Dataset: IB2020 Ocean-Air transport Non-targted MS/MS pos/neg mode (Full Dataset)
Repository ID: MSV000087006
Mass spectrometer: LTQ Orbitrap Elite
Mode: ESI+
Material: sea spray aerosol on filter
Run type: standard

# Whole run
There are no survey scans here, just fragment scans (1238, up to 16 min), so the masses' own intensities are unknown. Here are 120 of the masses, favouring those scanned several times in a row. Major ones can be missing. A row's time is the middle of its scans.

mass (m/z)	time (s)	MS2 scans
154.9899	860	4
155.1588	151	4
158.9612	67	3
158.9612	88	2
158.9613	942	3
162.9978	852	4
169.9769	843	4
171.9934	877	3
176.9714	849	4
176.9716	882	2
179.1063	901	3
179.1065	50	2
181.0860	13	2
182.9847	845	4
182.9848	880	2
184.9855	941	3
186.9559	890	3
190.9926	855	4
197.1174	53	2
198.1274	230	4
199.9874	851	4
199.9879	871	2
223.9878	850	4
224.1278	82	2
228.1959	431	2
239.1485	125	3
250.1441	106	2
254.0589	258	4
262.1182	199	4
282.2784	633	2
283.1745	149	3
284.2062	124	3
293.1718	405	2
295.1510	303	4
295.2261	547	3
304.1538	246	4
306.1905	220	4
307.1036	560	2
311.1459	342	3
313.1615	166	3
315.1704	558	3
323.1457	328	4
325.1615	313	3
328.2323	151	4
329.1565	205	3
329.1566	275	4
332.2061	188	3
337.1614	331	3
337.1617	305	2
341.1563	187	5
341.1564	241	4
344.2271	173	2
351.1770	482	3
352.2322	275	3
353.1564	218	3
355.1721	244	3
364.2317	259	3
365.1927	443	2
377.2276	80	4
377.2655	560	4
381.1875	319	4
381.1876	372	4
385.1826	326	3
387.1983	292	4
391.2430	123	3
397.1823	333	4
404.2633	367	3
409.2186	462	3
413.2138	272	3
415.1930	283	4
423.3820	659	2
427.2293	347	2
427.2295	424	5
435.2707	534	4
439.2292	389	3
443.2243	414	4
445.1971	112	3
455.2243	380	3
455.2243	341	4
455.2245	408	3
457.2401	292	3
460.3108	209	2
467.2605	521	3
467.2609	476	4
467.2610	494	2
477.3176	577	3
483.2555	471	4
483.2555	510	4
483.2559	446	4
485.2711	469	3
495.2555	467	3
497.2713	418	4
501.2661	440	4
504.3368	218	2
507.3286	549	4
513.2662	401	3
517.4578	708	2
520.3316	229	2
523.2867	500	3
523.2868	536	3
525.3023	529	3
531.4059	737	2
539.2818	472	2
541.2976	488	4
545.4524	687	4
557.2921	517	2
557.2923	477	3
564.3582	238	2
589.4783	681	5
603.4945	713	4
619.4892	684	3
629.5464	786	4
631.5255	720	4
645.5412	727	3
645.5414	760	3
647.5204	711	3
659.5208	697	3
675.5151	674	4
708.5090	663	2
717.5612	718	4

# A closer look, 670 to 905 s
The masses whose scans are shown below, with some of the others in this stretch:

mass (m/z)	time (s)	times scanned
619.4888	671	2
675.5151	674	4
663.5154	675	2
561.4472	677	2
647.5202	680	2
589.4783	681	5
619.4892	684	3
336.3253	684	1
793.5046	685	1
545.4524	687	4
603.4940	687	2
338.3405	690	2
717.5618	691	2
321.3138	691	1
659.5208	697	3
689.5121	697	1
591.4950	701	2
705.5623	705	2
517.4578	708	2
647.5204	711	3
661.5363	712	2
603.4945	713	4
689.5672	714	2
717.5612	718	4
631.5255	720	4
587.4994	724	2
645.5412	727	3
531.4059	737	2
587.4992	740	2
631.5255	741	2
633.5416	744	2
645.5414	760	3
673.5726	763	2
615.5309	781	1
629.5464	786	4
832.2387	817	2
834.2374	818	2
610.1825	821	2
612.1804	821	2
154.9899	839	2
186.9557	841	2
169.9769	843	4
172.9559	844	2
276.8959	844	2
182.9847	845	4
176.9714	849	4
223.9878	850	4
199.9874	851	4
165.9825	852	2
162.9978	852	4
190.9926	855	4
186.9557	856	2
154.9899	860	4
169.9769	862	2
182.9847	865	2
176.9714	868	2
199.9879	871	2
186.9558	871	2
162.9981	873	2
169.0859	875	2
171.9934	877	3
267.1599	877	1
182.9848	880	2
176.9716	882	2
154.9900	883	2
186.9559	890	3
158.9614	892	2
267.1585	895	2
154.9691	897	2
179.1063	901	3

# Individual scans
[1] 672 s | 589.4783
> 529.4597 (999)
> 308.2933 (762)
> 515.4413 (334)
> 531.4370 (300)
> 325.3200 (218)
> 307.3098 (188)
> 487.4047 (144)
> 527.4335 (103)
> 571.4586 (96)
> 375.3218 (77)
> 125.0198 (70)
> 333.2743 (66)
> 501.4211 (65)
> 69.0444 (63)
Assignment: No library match. No confident formula. Fragments with one fitting formula: 69.0444 C3H5N2+.

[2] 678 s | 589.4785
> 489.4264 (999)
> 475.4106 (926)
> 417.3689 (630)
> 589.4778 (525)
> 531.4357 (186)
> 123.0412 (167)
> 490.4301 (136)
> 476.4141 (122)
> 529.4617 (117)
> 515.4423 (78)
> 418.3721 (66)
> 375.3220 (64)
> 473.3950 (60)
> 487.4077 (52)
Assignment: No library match. Tentative formulas, best first: C35H66NaO5+, score 0.12.

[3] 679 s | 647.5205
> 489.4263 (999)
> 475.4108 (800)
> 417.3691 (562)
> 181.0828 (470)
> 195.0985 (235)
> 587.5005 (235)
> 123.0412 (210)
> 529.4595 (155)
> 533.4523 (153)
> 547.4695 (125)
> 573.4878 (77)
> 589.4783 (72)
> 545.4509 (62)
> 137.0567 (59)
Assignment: Ion C38H72NaO6+, likely [M+Na]+ of C38H72O6; structure open.
Peak formulas, by exact mass: 137.0567 = C6H10NaO2+; 181.0828 = C8H14NaO3+; 195.0985 = C9H16NaO3+; 417.3691 = C26H50NaO2+; 475.4108 = C29H56NaO3+; 489.4263 = C30H58NaO3+; 529.4595 = C35H61O3+; 533.4523 = C32H62NaO4+; 545.4509 = C33H62NaO4+; 589.4783 = C35H66NaO5+ (loss of C3H6O)

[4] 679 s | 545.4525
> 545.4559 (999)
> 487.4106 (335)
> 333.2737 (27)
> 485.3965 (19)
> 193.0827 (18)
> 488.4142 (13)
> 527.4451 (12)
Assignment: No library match. Tentative formulas, best first: C33H62NaO4+, score 0.10.

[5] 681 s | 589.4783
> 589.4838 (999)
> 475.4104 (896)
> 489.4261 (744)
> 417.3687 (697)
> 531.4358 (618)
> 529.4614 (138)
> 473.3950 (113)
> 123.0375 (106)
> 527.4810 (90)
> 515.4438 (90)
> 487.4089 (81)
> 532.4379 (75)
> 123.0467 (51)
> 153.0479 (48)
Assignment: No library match. Tentative formulas, best first: C35H66NaO5+, score 0.16.

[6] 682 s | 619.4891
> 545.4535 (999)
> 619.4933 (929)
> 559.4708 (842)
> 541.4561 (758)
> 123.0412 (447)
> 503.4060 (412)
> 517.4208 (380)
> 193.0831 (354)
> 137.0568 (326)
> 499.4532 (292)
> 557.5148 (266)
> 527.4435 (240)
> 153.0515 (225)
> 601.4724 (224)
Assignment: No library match. Tentative formulas, best first: C36H68NaO6+, score 0.17.

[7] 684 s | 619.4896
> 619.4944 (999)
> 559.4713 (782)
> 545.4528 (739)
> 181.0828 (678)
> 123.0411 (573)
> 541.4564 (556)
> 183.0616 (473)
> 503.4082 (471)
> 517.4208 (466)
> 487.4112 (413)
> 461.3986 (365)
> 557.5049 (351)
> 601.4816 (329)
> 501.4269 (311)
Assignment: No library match. Tentative formulas, best first: C36H68NaO6+, score 0.14.

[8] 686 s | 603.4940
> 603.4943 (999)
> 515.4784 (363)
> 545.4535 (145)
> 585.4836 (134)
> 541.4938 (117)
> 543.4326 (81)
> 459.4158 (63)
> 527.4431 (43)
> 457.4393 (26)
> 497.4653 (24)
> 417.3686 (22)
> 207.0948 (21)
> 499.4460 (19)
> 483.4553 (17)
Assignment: Ion C36H68NaO5+, likely [M+Na]+ of C36H68O5; structure open.
Peak formulas, by exact mass: 417.3686 = C26H50NaO2+; 457.4393 = C32H57O+; 459.4158 = C29H56NaO2+; 483.4553 = C34H59O+; 499.4460 = C32H60NaO2+; 515.4784 = C33H64NaO2+ (loss of C3H4O3); 541.4938 = C35H66NaO2+ (loss of CH2O3); 585.4836 = C36H66NaO4+ (loss of H2O); 603.4943 = C36H68NaO5+ precursor

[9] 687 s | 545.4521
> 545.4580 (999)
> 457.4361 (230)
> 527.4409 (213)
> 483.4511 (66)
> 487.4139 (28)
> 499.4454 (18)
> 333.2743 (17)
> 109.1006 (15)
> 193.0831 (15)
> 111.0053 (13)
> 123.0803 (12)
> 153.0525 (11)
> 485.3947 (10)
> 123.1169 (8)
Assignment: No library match. Tentative formulas, best first: C30H61N2O6+, score 0.62; C33H62NaO4+, score 0.26. Top candidate: [M+H]+ of C30H60N2O6. If C30H61N2O6+: peaks explained: 527.4409 C30H59N2O5+, 499.4454 C29H59N2O4+, 485.3947 C27H53N2O5+, 483.4511 C29H59N2O3+, 457.4361 C27H57N2O3+, 333.2743 C17H37N2O4+, 123.0803 C8H11O+, 109.1006 C8H13+. Losses from the precursor: H2O to 527.4409.

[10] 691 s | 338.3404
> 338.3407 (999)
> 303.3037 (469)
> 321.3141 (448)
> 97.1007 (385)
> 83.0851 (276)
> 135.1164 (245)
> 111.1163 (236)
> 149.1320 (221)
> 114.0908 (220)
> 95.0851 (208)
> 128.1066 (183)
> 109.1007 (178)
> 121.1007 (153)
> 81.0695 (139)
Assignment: Lipid FA 22:1 amide (C22H43NO, [M+H]+), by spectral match.
Peak formulas, by exact mass: 81.0695 = C6H9+; 83.0851 = C6H11+; 95.0851 = C7H11+; 97.1007 = C7H13+; 109.1007 = C8H13+; 111.1163 = C8H15+; 114.0908 = C6H12NO+; 121.1007 = C9H13+; 128.1066 = C7H14NO+; 135.1164 = C10H15+; 149.1320 = C11H17+; 303.3037 = C22H39+ (loss of H2O + NH3); 321.3141 = C22H41O+ (loss of NH3); 338.3407 = C22H44NO+ precursor

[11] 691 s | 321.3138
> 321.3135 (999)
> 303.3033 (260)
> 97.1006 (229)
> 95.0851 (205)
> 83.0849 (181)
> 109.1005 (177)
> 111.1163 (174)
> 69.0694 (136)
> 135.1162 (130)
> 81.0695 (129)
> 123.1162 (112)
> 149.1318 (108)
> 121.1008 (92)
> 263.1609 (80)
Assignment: Comes out with scan 10, and the two masses fit one molecule, C22H43NO, as [M+H]+ there and [M+H-NH3]+ here. The ion is then C22H41O+.
Peak formulas, by exact mass: 69.0694 = C5H9+; 81.0695 = C6H9+; 83.0849 = C6H11+; 95.0851 = C7H11+; 97.1006 = C7H13+; 109.1005 = C8H13+; 111.1163 = C8H15+; 121.1008 = C9H13+; 123.1162 = C9H15+; 135.1162 = C10H15+; 149.1318 = C11H17+; 303.3033 = C22H39+ (loss of H2O); 321.3135 = C22H41O+ precursor

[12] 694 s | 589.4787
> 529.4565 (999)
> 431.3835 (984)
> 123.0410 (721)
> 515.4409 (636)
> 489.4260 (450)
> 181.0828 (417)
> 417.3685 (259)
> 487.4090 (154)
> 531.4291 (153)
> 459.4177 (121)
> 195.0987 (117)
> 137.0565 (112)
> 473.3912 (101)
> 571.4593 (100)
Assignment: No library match. Tentative formulas, best first: C35H66NaO5+, score 0.16. Losses from the precursor: C2H4O2 to 529.4565.

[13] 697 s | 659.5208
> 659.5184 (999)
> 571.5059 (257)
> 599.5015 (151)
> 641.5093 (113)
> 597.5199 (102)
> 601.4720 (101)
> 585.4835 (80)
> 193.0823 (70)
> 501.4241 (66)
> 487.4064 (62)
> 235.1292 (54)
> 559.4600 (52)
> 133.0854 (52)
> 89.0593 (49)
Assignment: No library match. No confident formula. Losses from the precursor: H2O to 641.5093. Fragments with one fitting formula: 133.0854 C6H13O3+, 89.0593 C4H9O2+.

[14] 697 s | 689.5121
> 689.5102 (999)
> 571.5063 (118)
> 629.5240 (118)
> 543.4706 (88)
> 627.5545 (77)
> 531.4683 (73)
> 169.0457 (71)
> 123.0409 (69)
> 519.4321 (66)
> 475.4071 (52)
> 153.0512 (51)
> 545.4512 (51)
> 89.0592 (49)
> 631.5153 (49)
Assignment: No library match. No confident formula. Fragments with one fitting formula: 89.0592 C4H9O2+.

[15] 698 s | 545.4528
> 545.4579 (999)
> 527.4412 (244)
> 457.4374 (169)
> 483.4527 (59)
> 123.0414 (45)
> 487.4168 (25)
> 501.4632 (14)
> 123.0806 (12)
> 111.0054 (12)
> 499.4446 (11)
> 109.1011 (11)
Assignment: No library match. Tentative formulas, best first: C33H62NaO4+, score 0.44. Losses from the precursor: H2O to 527.4412.

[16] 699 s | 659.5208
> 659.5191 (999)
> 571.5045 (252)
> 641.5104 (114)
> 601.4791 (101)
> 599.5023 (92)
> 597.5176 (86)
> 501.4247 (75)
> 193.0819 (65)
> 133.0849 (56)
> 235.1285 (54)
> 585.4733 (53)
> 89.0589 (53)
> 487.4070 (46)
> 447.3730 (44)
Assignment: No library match. No confident formula. Losses from the precursor: H2O to 641.5104. Fragments with one fitting formula: 89.0589 C4H9O2+.

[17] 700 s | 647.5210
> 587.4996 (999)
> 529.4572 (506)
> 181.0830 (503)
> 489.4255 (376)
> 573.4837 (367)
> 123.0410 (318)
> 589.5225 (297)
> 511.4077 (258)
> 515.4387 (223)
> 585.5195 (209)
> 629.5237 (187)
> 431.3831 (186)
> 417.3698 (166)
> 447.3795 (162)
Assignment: Tentative composition C38H72NaO6+. This scan alone may not settle the call.
Peak formulas, by exact mass: 181.0830 = C8H14NaO3+; 431.3831 = C27H52NaO2+; 447.3795 = C27H52NaO3+; 489.4255 = C30H58NaO3+; 529.4572 = C33H62NaO3+; 585.5195 = C37H70NaO3+ (loss of CH2O3); 587.4996 = C36H68NaO4+ (loss of C2H4O2)

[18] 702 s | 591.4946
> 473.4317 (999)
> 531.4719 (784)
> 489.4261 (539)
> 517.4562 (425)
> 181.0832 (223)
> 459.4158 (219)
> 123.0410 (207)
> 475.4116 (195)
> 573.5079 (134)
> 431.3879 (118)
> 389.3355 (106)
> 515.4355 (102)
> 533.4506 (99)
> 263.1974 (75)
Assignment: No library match. Tentative formulas, best first: C35H68NaO5+, score 0.12. Losses from the precursor: C2H4O2 to 531.4719.

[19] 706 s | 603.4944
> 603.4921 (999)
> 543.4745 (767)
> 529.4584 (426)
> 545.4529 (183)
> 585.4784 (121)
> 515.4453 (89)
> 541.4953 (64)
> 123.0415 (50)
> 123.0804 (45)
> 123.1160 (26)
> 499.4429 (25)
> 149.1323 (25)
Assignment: Tentative composition C36H68NaO5+.
Peak formulas, by exact mass: 123.0804 = C8H11O+; 515.4453 = C34H59O3+; 541.4953 = C35H66NaO2+ (loss of CH2O3); 603.4921 = C36H68NaO5+ precursor

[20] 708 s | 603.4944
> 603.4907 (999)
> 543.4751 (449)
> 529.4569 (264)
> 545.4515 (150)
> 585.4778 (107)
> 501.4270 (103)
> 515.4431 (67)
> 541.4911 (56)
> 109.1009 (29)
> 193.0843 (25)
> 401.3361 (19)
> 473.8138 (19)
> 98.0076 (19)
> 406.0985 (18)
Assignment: Tentative composition C36H68NaO5+.
Peak formulas, by exact mass: 109.1009 = C8H13+; 193.0843 = C11H13O3+; 529.4569 = C33H62NaO3+ (loss of C3H6O2); 543.4751 = C36H63O3+; 545.4515 = C33H62NaO4+ (loss of C3H6O); 603.4907 = C36H68NaO5+ precursor

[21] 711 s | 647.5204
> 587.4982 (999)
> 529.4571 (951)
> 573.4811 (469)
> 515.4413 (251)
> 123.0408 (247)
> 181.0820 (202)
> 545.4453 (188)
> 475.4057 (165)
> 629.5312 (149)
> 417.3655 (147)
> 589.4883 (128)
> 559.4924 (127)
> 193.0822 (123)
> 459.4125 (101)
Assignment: Ion C38H72NaO6+, likely [M+Na]+ of C38H72O6; structure open.
Peak formulas, by exact mass: 181.0820 = C8H14NaO3+; 193.0822 = C9H14NaO3+; 515.4413 = C32H60NaO3+; 529.4571 = C33H62NaO3+; 559.4924 = C33H67O6+ (loss of C5H5Na); 587.4982 = C36H68NaO4+ (loss of C2H4O2)

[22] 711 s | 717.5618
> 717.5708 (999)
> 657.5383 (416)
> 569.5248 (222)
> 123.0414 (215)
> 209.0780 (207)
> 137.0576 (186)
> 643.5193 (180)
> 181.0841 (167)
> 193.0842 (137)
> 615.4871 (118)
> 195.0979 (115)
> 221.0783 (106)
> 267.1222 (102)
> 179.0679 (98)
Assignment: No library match. No confident formula.

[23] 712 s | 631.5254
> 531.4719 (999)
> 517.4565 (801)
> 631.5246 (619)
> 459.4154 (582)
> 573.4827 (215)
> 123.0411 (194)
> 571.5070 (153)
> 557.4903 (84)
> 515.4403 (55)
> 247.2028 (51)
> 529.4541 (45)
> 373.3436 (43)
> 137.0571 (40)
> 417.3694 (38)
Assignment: Tentative composition C38H72NaO5+.
Peak formulas, by exact mass: 137.0571 = C6H10NaO2+; 247.2028 = C15H28NaO+; 373.3436 = C24H46NaO+; 459.4154 = C29H56NaO2+; 515.4403 = C32H60NaO3+; 517.4565 = C32H62NaO3+; 531.4719 = C33H64NaO3+; 571.5070 = C38H67O3+; 573.4827 = C35H66NaO4+ (loss of C3H6O); 631.5246 = C38H72NaO5+ precursor

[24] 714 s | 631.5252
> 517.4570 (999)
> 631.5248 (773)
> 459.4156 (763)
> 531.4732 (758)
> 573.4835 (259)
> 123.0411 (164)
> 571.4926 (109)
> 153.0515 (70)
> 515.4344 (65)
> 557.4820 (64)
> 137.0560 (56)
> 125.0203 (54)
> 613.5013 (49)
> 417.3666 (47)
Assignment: Tentative composition C38H72NaO5+.
Peak formulas, by exact mass: 125.0203 = C4H6NaO3+; 137.0560 = C6H10NaO2+; 153.0515 = C6H10NaO3+; 459.4156 = C29H56NaO2+; 517.4570 = C32H62NaO3+; 531.4732 = C33H64NaO3+; 573.4835 = C35H66NaO4+ (loss of C3H6O); 631.5248 = C38H72NaO5+ precursor

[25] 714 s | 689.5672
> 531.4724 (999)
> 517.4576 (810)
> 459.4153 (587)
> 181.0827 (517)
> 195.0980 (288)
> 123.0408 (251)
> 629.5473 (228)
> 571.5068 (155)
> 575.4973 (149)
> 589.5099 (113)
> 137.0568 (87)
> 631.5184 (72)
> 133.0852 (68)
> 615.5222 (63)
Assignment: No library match. Tentative formulas, best first: C41H78NaO6+, score 0.11. Fragments with one fitting formula: 133.0852 C6H13O3+.

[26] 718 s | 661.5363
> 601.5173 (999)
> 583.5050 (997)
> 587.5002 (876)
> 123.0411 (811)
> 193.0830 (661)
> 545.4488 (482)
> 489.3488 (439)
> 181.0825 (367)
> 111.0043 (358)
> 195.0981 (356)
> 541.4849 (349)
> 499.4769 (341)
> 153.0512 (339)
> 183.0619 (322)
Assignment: Ion C39H74NaO6+, likely [M+Na]+ of C39H74O6; structure open. Class: Glycerolipids. This scan alone may not settle the call.
Peak formulas, by exact mass: 111.0043 = C3H4NaO3+; 153.0512 = C6H10NaO3+; 181.0825 = C8H14NaO3+; 183.0619 = C7H12NaO4+; 193.0830 = C9H14NaO3+; 195.0981 = C9H16NaO3+; 601.5173 = C39H69O4+

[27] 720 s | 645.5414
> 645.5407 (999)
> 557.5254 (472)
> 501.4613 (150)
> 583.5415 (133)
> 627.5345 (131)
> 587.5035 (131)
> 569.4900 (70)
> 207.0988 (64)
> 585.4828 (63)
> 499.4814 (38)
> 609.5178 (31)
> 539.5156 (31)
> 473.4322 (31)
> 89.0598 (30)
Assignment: Tentative composition C39H74NaO5+.
Peak formulas, by exact mass: 207.0988 = C10H16NaO3+; 499.4814 = C33H64NaO+; 501.4613 = C32H62NaO2+; 583.5415 = C38H72NaO2+ (loss of CH2O3); 585.4828 = C36H66NaO4+ (loss of C3H8O); 645.5407 = C39H74NaO5+ precursor

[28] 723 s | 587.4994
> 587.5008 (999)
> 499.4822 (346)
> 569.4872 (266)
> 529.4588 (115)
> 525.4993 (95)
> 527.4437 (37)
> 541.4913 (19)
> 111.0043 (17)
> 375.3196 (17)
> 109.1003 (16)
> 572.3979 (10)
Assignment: Tentative composition C36H68NaO4+.
Peak formulas, by exact mass: 109.1003 = C8H13+; 111.0043 = C3H4NaO3+; 499.4822 = C33H64NaO+ (loss of C3H4O3); 525.4993 = C35H66NaO+ (loss of CH2O3); 569.4872 = C36H66NaO3+ (loss of H2O); 587.5008 = C36H68NaO4+ precursor

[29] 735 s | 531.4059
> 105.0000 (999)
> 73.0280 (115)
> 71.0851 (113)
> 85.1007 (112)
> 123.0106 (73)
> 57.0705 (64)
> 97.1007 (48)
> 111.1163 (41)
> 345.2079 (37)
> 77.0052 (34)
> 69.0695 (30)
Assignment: C30H58O5S, [M+H]+: CCCCCCCCCCCCOC(=O)CCSCCC(=O)OCCCCCCC(O)CCCCC or an isomer (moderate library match). The spectrum does not place double bonds or branches.
Peak formulas, by exact mass: 71.0851 = C5H11+; 73.0280 = C3H5O2+; 77.0052 = C2H5OS+; 85.1007 = C6H13+; 97.1007 = C7H13+; 105.0000 = C3H5O2S+; 111.1163 = C8H15+; 123.0106 = C3H7O3S+; 345.2079 = C18H33O4S+

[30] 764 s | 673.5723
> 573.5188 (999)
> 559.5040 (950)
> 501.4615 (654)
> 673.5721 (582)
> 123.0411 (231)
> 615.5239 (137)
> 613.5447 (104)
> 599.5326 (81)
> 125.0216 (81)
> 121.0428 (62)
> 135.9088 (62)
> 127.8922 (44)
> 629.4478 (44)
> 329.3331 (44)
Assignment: Composition C41H78NaO5+; not identified further. Another ion of the same compound would help confirm this.
Peak formulas, by exact mass: 501.4615 = C32H62NaO2+; 559.5040 = C35H68NaO3+; 573.5188 = C36H70NaO3+; 673.5721 = C41H78NaO5+ precursor

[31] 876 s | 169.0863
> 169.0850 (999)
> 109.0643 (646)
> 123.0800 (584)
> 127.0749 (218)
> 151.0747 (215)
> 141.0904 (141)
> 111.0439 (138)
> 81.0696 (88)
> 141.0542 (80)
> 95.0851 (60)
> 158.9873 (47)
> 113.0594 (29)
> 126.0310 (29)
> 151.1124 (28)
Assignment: Ion C9H13O3+, likely [M+H]+ of C9H12O3; structure open.
Peak formulas, by exact mass: 81.0696 = C6H9+ (loss of C3H4O3); 95.0851 = C7H11+ (loss of C2H2O3); 109.0643 = C7H9O+ (loss of C2H4O2); 111.0439 = C6H7O2+ (loss of C3H6O); 113.0594 = C6H9O2+ (loss of C3H4O); 123.0800 = C8H11O+ (loss of CH2O2); 127.0749 = C7H11O2+ (loss of C2H2O); 141.0542 = C7H9O3+ (loss of C2H4); 141.0904 = C8H13O2+ (loss of CO); 151.0747 = C9H11O2+ (loss of H2O); 169.0850 = C9H13O3+ precursor
Structure candidates for C9H12O3 [M+H]+, most likely first: 0.11 3-methyl-2-(3-oxobutyl)-2H-furan-5-one, CC(=O)CCC1OC(=O)C=C1C; 0.04 3,5-dimethyl-5-(2-oxopropyl)furan-2-one, CC(=O)CC1(C)C=C(C)C(=O)O1; 0.03 8-oxaspiro[4.5]decane-7,9-dione, O=C1CC2(CCCC2)CC(=O)O1; 0.82 other

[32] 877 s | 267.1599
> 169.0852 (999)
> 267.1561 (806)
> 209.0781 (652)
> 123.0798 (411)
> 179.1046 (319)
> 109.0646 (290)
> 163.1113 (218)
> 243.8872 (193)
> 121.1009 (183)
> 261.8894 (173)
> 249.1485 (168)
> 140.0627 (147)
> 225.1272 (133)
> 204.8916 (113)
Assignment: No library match. No confident formula. Losses from the precursor: H2O to 249.1485. Fragments with one fitting formula: 163.1113 C11H15O+, 123.0798 C8H11O+, 121.1009 C9H13+, 109.0646 C7H9O+.

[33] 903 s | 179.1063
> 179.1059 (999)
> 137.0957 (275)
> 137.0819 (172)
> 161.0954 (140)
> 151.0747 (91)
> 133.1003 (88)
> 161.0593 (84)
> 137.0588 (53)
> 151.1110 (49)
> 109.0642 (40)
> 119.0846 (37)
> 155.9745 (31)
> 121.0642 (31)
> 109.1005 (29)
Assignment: Composition C11H15O2+; not identified further.
Peak formulas, by exact mass: 109.0642 = C7H9O+ (loss of C4H6O); 109.1005 = C8H13+ (loss of C3H2O2); 119.0846 = C9H11+ (loss of C2H4O2); 121.0642 = C8H9O+ (loss of C3H6O); 133.1003 = C10H13+ (loss of CH2O2); 137.0588 = C8H9O2+ (loss of C3H6); 137.0957 = C9H13O+ (loss of C2H2O); 151.0747 = C9H11O2+ (loss of C2H4); 151.1110 = C10H15O+ (loss of CO); 161.0954 = C11H13O+ (loss of H2O); 179.1059 = C11H15O2+ precursor

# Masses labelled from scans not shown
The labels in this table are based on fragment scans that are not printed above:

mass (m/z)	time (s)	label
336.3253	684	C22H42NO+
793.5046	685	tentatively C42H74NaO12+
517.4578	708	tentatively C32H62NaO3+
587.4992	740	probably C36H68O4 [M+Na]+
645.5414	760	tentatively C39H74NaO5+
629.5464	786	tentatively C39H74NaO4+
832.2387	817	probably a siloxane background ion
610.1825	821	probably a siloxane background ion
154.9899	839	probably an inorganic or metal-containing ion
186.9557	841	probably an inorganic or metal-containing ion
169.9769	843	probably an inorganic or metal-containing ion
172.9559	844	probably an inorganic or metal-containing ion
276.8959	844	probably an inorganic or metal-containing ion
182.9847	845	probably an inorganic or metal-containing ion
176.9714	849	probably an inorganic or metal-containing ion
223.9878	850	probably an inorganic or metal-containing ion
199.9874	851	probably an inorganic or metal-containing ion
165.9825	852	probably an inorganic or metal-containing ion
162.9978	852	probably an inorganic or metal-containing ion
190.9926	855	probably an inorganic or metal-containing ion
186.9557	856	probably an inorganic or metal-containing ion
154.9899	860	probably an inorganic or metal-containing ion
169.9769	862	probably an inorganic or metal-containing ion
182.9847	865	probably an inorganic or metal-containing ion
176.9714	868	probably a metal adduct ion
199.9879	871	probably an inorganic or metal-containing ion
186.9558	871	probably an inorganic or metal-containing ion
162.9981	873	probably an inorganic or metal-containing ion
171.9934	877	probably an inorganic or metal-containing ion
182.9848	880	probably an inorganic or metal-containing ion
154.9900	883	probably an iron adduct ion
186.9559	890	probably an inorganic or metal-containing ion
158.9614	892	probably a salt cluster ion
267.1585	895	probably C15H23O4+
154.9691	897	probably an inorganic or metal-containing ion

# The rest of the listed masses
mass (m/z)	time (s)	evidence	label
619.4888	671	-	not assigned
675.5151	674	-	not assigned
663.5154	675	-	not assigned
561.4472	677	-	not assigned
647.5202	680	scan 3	probably C38H72O6 [M+Na]+
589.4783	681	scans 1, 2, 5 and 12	not assigned
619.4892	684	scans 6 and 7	not assigned
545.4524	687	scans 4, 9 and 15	not assigned
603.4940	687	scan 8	probably C36H68O5 [M+Na]+
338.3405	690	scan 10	putatively FA 22:1 amide, C22H43NO [M+H]+, usually a lab contaminant
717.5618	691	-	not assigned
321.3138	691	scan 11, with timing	probably [M+H-NH3]+ of the molecule that gives 338.3405 (putatively FA 22:1 amide), usually a lab contaminant
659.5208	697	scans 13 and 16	not assigned
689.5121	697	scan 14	not assigned
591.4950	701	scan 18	not assigned
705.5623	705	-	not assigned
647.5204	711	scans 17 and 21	probably C38H72O6 [M+Na]+
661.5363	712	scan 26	probably C39H74O6 [M+Na]+
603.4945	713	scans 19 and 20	tentatively C36H68NaO5+
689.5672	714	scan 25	not assigned
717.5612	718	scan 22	not assigned
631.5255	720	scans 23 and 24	tentatively C38H72NaO5+
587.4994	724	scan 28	tentatively C36H68NaO4+
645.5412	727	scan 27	tentatively C39H74NaO5+
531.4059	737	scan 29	tentatively CCCCCCCCCCCCOC(=O)CCSCCC(=O)OCCCCCCC(O)CCCCC or an isomer, C30H58O5S [M+H]+, usually a lab contaminant
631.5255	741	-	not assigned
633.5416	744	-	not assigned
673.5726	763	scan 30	probably C41H78NaO5+
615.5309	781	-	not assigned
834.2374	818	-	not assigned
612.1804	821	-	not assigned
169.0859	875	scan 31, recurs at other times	probably C9H12O3 [M+H]+ (perhaps background, or a peak's tail)
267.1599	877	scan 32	not assigned
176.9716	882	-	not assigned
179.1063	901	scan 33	C11H15O2+

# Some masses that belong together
- At 690 s, 2 masses probably come from one molecule, putatively FA 22:1 amide (C22H43NO), usually a lab contaminant: 338.3405 [M+H]+ and 321.3138 [M+H-NH3]+.